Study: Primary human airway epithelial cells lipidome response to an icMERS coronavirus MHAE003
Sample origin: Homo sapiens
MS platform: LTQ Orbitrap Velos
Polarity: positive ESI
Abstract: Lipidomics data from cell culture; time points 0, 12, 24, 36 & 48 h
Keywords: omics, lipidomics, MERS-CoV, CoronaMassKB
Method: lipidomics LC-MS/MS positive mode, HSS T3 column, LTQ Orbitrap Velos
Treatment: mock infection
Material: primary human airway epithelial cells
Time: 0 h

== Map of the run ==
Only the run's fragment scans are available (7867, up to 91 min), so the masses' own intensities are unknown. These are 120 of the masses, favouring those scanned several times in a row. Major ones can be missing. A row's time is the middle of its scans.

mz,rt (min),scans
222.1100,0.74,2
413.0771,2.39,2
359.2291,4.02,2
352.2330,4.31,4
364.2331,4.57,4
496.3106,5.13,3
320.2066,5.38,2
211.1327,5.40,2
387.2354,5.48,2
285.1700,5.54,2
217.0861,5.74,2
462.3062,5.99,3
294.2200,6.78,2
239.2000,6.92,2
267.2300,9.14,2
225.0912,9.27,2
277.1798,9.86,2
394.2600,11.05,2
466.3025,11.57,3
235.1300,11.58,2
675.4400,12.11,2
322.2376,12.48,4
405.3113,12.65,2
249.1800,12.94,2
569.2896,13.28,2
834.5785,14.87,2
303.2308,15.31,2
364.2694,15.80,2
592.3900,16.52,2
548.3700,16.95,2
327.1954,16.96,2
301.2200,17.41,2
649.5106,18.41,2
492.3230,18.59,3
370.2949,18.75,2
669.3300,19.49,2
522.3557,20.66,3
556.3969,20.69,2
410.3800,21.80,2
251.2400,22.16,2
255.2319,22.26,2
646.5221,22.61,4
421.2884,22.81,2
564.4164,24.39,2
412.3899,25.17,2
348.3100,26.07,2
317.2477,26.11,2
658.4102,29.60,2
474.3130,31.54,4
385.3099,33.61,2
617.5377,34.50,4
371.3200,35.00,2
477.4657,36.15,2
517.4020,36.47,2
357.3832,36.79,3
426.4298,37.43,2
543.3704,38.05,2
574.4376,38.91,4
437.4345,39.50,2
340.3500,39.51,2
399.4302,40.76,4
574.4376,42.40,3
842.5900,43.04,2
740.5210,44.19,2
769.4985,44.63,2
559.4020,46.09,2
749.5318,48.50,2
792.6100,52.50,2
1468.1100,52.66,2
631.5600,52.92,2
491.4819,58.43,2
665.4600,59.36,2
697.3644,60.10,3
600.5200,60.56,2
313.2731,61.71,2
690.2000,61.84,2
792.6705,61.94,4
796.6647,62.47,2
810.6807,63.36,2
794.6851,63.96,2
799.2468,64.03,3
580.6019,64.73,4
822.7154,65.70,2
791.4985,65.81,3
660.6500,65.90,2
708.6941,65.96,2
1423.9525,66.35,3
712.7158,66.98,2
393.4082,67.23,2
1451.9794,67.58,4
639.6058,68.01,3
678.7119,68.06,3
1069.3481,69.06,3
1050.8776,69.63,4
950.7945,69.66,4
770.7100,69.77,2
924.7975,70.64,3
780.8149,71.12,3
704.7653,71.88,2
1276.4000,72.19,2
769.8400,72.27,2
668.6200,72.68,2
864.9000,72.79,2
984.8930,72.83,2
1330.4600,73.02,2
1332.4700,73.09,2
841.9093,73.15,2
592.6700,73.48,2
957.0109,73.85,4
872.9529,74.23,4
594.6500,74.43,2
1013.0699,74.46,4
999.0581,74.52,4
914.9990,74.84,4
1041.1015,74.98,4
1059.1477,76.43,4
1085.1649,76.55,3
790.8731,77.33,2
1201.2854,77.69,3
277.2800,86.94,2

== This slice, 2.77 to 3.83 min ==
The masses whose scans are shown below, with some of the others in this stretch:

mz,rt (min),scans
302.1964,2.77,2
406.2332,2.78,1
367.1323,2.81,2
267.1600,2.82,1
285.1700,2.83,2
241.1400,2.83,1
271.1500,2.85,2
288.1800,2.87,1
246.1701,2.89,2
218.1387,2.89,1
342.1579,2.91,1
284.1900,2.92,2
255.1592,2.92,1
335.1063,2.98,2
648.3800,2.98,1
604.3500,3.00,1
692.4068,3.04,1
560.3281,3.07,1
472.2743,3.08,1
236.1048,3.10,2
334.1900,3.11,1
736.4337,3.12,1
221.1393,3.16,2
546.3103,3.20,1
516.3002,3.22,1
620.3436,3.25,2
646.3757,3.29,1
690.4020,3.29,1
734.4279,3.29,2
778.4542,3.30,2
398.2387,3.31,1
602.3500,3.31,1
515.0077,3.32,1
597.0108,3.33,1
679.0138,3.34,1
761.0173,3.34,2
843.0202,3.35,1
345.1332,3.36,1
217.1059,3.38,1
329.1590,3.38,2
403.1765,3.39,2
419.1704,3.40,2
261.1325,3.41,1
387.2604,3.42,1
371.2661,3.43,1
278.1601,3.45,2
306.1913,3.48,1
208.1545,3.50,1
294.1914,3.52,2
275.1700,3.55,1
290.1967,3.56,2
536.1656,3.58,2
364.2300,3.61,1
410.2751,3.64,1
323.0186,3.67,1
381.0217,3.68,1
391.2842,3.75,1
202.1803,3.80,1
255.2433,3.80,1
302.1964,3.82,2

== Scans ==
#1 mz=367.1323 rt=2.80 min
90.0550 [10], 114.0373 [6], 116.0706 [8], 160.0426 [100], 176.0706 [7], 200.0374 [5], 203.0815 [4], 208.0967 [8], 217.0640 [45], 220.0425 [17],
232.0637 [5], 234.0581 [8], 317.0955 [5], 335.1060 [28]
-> Likely COC(=O)C(NC(=O)Cc1ccccc1)C1NC(C(=O)O)C(C)(C)S1 (C17H22N2O5S, [M+H]+). Confidence 0.72. Class: Carboxylic acids and derivatives.
Chance of each structure for C17H22N2O5S [M+H]+: COC(=O)C(NC(=O)Cc1ccccc1)C1NC(C(=O)O)C(C)(C)S1 72%; none of these 28%
Peaks: 335.1060 = C16H19N2O4S+ loss of CH4O; 317.0955 = C16H17N2O3S+; 234.0581 = C12H12NO2S+; 232.0637 = C9H14NO4S+ (piece *C(C(=O)OC)C1NC(C(=O)O)C(C)(C)S1); 220.0425 = C11H10NO2S+; 208.0967 = C11H14NO3+ (piece *C(NC(=O)Cc1ccccc1)C(=O)OC); 203.0815 = C11H11N2O2+; 200.0374 = C8H10NO3S+; 176.0706 = C10H10NO2+; 160.0426 = C6H10NO2S+ (piece *C1NC(C(=O)O)C(C)(C)S1); 116.0706 = C5H10NO2+; 114.0373 = C5H8NS+; 90.0550 = C3H8NO2+

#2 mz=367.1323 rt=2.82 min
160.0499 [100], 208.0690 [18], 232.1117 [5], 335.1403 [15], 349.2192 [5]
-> The ion is C17H23N2O5S+. This scan alone may not settle the call.

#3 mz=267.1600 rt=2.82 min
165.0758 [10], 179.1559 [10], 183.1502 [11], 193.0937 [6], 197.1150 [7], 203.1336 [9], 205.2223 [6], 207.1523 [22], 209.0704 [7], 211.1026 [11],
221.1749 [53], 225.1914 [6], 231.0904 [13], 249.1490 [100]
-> Ion formula probably C15H23O4+. This scan alone may not settle the call. Some main peaks are unassigned, so the spectrum may be mixed.

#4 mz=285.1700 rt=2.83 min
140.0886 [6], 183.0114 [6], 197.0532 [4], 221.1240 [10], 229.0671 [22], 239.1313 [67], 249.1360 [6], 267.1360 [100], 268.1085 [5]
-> The ion is C15H25O5+. This scan alone may not settle the call. Some main peaks are unassigned, so the spectrum may be mixed.

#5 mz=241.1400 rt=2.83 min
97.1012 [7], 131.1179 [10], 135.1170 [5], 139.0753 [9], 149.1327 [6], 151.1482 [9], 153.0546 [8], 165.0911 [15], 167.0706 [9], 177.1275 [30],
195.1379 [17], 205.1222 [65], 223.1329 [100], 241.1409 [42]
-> Small ions: 97.1012 C7H13+. No confident formula. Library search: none.

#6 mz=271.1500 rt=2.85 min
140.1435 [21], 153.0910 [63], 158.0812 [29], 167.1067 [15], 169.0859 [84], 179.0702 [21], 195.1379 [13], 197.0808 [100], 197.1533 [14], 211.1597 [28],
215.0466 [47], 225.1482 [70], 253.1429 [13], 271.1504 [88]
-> No confident formula. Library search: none.

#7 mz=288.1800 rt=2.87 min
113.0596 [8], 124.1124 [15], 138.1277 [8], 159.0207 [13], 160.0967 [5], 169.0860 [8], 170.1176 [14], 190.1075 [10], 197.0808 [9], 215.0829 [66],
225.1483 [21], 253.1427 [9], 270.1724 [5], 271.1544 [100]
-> The ion is C14H26NO5+. Confidence 0.98.
Peaks: 271.1544 = C14H23O5+ loss of NH3; 253.1427 = C14H21O4+ loss of H2O + NH3; 225.1483 = C13H21O3+ loss of CH5NO2; 190.1075 = C8H16NO4+ loss of C6H10O; 170.1176 = C9H16NO2+; 169.0860 = C9H13O3+; 160.0967 = C7H14NO3+; 138.1277 = C9H16N+; 124.1124 = C8H14N+; 113.0596 = C6H9O2+

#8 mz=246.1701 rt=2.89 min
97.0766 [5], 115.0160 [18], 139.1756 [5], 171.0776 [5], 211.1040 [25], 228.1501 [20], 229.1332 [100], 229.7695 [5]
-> Ion formula probably C12H24NO4+. This scan alone may not settle the call. Some main peaks are unassigned, so the spectrum may be mixed.

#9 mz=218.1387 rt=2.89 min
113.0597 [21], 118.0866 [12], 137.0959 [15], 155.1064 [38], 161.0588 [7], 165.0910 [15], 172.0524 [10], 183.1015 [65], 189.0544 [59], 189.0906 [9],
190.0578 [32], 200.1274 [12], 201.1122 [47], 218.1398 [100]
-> The ion is C10H20NO4+. Confidence 0.99.
Chance of each structure for C10H16O4 [M+NH4]+: Camphoric acid, CC1(C(=O)O)CCC(C(=O)O)C1(C)C 36%; none of these 64%
Peaks: 218.1398 = C10H20NO4+ (precursor); 201.1122 = C10H17O4+ loss of NH3; 200.1274 = C10H18NO3+ loss of H2O; 183.1015 = C10H15O3+ loss of H2O + NH3; 165.0910 = C10H13O2+ loss of 2 H2O + NH3; 155.1064 = C9H15O2+ loss of CH5NO2; 137.0959 = C9H13O+; 113.0597 = C6H9O2+

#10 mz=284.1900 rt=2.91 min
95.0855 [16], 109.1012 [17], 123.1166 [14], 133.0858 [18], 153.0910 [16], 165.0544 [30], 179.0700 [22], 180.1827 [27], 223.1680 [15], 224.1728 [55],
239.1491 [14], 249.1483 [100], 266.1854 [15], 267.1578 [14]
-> Small ions: 123.1166 C9H15+, 109.1012 C8H13+, 95.0855 C7H11+. No confident formula. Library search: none.

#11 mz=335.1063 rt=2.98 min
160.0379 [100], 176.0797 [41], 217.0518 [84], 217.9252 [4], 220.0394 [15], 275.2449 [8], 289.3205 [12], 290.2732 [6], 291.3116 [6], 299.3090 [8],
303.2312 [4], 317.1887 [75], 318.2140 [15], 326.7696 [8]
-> Ion formula probably C16H19N2O4S+.

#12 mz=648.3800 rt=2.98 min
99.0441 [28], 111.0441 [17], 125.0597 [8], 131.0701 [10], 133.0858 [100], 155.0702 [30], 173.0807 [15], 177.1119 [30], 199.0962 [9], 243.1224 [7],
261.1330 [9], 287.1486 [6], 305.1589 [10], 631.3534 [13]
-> C28H58NO15+; most likely C28H54O15 as [M+NH4]+. No structure assigned. Confidence 0.78.
Peaks: 631.3534 = C28H55O15+ loss of NH3; 305.1589 = C14H25O7+; 287.1486 = C14H23O6+; 261.1330 = C12H21O6+; 243.1224 = C12H19O5+; 199.0962 = C10H15O4+; 177.1119 = C8H17O4+; 173.0807 = C8H13O4+; 155.0702 = C8H11O3+; 133.0858 = C6H13O3+; 131.0701 = C6H11O3+; 125.0597 = C7H9O2+; 111.0441 = C6H7O2+; 99.0441 = C5H7O2+

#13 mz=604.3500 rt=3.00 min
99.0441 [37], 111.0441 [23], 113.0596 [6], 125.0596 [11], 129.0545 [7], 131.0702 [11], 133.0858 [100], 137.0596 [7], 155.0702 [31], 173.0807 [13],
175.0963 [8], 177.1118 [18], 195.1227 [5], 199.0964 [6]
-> C26H54NO14+; most likely C26H50O14 as [M+NH4]+. No structure assigned. Confidence 0.78.
Peaks: 199.0964 = C10H15O4+; 195.1227 = C8H19O5+; 177.1118 = C8H17O4+; 175.0963 = C8H15O4+; 173.0807 = C8H13O4+; 155.0702 = C8H11O3+; 137.0596 = C8H9O2+; 133.0858 = C6H13O3+; 131.0702 = C6H11O3+; 129.0545 = C6H9O3+; 125.0596 = C7H9O2+; 113.0596 = C6H9O2+; 111.0441 = C6H7O2+; 99.0441 = C5H7O2+

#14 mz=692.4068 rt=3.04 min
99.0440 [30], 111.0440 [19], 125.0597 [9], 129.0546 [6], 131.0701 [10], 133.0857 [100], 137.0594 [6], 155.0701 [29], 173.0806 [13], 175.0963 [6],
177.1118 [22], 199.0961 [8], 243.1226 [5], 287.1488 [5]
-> Ion formula probably C30H62NO16+. Confidence 0.52.
Peaks: 287.1488 = C14H23O6+; 243.1226 = C12H19O5+; 199.0961 = C10H15O4+; 177.1118 = C8H17O4+; 175.0963 = C8H15O4+; 173.0806 = C8H13O4+; 155.0701 = C8H11O3+; 137.0594 = C8H9O2+; 133.0857 = C6H13O3+; 131.0701 = C6H11O3+; 129.0546 = C6H9O3+; 125.0597 = C7H9O2+; 111.0440 = C6H7O2+; 99.0440 = C5H7O2+

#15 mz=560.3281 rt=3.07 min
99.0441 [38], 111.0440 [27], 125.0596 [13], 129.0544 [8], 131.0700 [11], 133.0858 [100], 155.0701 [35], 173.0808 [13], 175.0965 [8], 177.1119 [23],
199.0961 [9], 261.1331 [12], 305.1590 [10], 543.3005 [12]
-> C24H50NO13+; most likely C24H46O13 as [M+NH4]+. No structure assigned. Confidence 0.81.
Peaks: 543.3005 = C24H47O13+ loss of NH3; 305.1590 = C14H25O7+; 261.1331 = C12H21O6+; 199.0961 = C10H15O4+; 177.1119 = C8H17O4+; 175.0965 = C8H15O4+; 173.0808 = C8H13O4+; 155.0701 = C8H11O3+; 133.0858 = C6H13O3+; 131.0700 = C6H11O3+; 129.0544 = C6H9O3+; 125.0596 = C7H9O2+; 111.0440 = C6H7O2+; 99.0441 = C5H7O2+

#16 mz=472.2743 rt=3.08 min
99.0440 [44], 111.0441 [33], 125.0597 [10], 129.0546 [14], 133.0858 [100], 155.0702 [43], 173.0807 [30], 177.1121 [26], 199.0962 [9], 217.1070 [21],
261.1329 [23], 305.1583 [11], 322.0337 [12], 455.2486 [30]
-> C20H42NO11+; most likely C20H38O11 as [M+NH4]+. No structure assigned. Confidence 0.80.
Peaks: 455.2486 = C20H39O11+ loss of NH3; 217.1070 = C10H17O5+; 199.0962 = C10H15O4+; 177.1121 = C8H17O4+; 173.0807 = C8H13O4+; 155.0702 = C8H11O3+; 133.0858 = C6H13O3+; 129.0546 = C6H9O3+; 125.0597 = C7H9O2+; 111.0441 = C6H7O2+; 99.0440 = C5H7O2+

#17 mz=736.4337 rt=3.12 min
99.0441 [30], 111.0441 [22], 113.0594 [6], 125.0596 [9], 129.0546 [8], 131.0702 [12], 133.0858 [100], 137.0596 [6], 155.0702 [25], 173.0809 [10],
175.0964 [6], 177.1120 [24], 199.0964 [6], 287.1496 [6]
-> Ion formula probably C32H66NO17+. Confidence 0.57.
Peaks: 287.1496 = C14H23O6+; 199.0964 = C10H15O4+; 177.1120 = C8H17O4+; 175.0964 = C8H15O4+; 173.0809 = C8H13O4+; 155.0702 = C8H11O3+; 137.0596 = C8H9O2+; 133.0858 = C6H13O3+; 131.0702 = C6H11O3+; 129.0546 = C6H9O3+; 125.0596 = C7H9O2+; 113.0594 = C6H9O2+; 111.0441 = C6H7O2+; 99.0441 = C5H7O2+

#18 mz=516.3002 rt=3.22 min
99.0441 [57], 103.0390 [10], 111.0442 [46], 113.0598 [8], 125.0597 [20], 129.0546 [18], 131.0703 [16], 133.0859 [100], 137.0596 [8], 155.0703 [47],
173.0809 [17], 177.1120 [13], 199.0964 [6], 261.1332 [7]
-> C22H46NO12+; most likely C22H42O12 as [M+NH4]+. No structure assigned. Confidence 0.80.
Chance of each structure for C22H42O12 [M+NH4]+: OCCOCCOCCOCCOC1COC2C(OCCOCCOCCOCCO)COC12 11%; O=C(CCCCC(=O)OCCOCCOCCOCCO)OCCOCCOCCOCCO 5%; none of these 84%
Peaks: 261.1332 = C12H21O6+; 199.0964 = C10H15O4+; 177.1120 = C8H17O4+; 173.0809 = C8H13O4+; 155.0703 = C8H11O3+; 137.0596 = C8H9O2+; 133.0859 = C6H13O3+; 131.0703 = C6H11O3+; 129.0546 = C6H9O3+; 125.0597 = C7H9O2+; 113.0598 = C6H9O2+; 111.0442 = C6H7O2+; 103.0390 = C4H7O3+; 99.0441 = C5H7O2+

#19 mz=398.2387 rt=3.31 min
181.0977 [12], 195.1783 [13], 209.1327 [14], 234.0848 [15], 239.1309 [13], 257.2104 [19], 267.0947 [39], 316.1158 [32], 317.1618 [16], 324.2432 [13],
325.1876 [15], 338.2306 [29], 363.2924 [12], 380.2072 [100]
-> Ion formula probably C17H36NO9+. This ion alone may not settle the call.

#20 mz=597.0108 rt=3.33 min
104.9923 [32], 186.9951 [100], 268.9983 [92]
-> Probably not a sample metabolite as such: salt cluster ion, C14H21O14Na8+. Confidence 0.94.

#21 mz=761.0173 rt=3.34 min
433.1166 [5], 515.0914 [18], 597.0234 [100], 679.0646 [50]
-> Probably not a sample metabolite as such: salt cluster ion, C18H27O18Na10+. This scan alone may not settle the call. Confidence 0.84.

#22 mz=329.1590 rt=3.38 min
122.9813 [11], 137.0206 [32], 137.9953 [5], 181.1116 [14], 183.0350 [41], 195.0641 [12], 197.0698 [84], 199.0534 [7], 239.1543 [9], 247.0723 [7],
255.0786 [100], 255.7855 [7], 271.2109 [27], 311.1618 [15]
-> Ion formula probably C14H26NaO7+. This scan alone may not settle the call. Some main peaks are unassigned, so the spectrum may be mixed.

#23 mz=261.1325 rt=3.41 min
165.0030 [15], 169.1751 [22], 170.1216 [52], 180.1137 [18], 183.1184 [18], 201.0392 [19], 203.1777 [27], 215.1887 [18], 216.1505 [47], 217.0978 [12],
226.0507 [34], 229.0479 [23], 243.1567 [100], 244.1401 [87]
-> Ion formula probably C12H21O6+. This ion alone may not settle the call. Some main peaks are unassigned, so the spectrum may be mixed.

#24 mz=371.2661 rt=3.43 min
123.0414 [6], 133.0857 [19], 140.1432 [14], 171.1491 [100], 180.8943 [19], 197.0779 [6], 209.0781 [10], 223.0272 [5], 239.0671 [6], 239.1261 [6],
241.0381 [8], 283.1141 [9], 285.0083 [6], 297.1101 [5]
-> Reads as siloxane background ion. This scan alone may not settle the call. Confidence 0.93.

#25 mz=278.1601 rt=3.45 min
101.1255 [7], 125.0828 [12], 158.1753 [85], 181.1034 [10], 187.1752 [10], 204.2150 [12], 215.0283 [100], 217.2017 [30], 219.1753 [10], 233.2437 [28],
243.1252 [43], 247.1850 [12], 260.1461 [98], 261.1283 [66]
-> Ion formula probably C12H24NO6+. This ion alone may not settle the call. Some main peaks are unassigned, so the spectrum may be mixed.

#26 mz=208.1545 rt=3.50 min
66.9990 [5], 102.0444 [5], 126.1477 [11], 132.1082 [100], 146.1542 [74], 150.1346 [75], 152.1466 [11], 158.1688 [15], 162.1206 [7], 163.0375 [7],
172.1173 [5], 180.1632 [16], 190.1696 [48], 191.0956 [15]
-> The ion is C9H22NO4+. This scan alone may not settle the call. Some main peaks are unassigned, so the spectrum may be mixed.

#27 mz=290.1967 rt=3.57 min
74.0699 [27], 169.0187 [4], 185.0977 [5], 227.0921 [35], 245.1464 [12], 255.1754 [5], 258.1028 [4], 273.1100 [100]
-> Ion formula probably C14H28NO5+. This scan alone may not settle the call. Some main peaks are unassigned, so the spectrum may be mixed.

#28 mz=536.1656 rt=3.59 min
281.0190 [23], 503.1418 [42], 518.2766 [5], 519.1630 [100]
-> Reads as siloxane background ion. This scan alone may not settle the call. Confidence 0.93.

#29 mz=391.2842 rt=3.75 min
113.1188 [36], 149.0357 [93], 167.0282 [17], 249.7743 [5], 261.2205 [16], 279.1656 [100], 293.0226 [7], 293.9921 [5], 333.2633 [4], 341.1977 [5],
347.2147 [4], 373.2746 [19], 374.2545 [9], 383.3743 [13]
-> C24H39O4+; most likely C24H38O4 as [M+H]+. No structure assigned. Some main peaks are unassigned, so the spectrum may be mixed.

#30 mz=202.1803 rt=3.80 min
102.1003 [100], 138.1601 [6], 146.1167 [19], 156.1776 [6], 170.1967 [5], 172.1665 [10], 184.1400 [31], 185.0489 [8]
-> C11H24NO2+; most likely C11H23NO2 as [M+H]+. No structure assigned. Some main peaks are unassigned, so the spectrum may be mixed.

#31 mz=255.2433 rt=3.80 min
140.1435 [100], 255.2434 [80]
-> The ion is C15H31N2O+. Confidence 0.99.
Peaks: 255.2434 = C15H31N2O+ (precursor); 140.1435 = C9H18N+

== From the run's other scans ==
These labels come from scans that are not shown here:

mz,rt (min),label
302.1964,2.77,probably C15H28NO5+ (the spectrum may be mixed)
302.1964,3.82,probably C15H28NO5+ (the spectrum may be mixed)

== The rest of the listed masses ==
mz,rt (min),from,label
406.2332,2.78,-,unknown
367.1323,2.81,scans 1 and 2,"likely COC(=O)C(NC(=O)Cc1ccccc1)C1NC(C(=O)O)C(C)(C)S1, C17H22N2O5S [M+H]+"
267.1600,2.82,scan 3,tentatively C15H23O4+ (the spectrum may be mixed)
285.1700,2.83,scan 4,probably C15H25O5+ (the spectrum may be mixed)
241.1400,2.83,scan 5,unknown
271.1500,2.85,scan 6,unknown
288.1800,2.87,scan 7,C14H26NO5+
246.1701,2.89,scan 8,tentatively C12H24NO4+ (the spectrum may be mixed)
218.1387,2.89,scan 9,C10H20NO4+
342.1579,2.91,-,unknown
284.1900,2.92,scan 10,unknown
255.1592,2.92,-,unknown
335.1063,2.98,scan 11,tentatively C16H19N2O4S+
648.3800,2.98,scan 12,probably C28H54O15 [M+NH4]+
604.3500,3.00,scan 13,probably C26H50O14 [M+NH4]+
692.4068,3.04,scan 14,tentatively C30H62NO16+
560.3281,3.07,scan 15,probably C24H46O13 [M+NH4]+
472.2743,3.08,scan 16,probably C20H38O11 [M+NH4]+
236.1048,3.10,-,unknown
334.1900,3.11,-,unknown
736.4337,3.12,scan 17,tentatively C32H66NO17+
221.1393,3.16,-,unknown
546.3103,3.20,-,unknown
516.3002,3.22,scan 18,probably C22H42O12 [M+NH4]+
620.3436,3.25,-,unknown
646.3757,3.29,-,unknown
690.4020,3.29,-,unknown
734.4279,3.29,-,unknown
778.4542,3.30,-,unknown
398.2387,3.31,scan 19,tentatively C17H36NO9+
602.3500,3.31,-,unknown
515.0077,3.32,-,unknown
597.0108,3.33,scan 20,probably a salt cluster ion
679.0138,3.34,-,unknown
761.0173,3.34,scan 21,probably a salt cluster ion
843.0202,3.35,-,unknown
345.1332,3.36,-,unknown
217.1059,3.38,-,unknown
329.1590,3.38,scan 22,tentatively C14H26NaO7+ (the spectrum may be mixed)
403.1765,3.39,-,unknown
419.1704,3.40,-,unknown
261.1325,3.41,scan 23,tentatively C12H21O6+ (the spectrum may be mixed)
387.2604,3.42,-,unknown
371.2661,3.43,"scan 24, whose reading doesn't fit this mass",unknown
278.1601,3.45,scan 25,tentatively C12H24NO6+ (the spectrum may be mixed)
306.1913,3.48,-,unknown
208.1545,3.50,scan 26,probably C9H22NO4+ (the spectrum may be mixed)
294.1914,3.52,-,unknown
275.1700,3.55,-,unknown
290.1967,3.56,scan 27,tentatively C14H28NO5+ (the spectrum may be mixed)
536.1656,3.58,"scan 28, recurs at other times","probably a siloxane background ion (perhaps background, or a peak's tail)"
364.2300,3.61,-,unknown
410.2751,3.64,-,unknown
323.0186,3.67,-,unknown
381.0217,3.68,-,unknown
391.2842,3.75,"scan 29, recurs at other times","probably C24H38O4 [M+H]+ (the spectrum may be mixed) (perhaps background, or a peak's tail)"
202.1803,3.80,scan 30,probably C11H23NO2 [M+H]+ (the spectrum may be mixed)
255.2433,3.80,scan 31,C15H31N2O+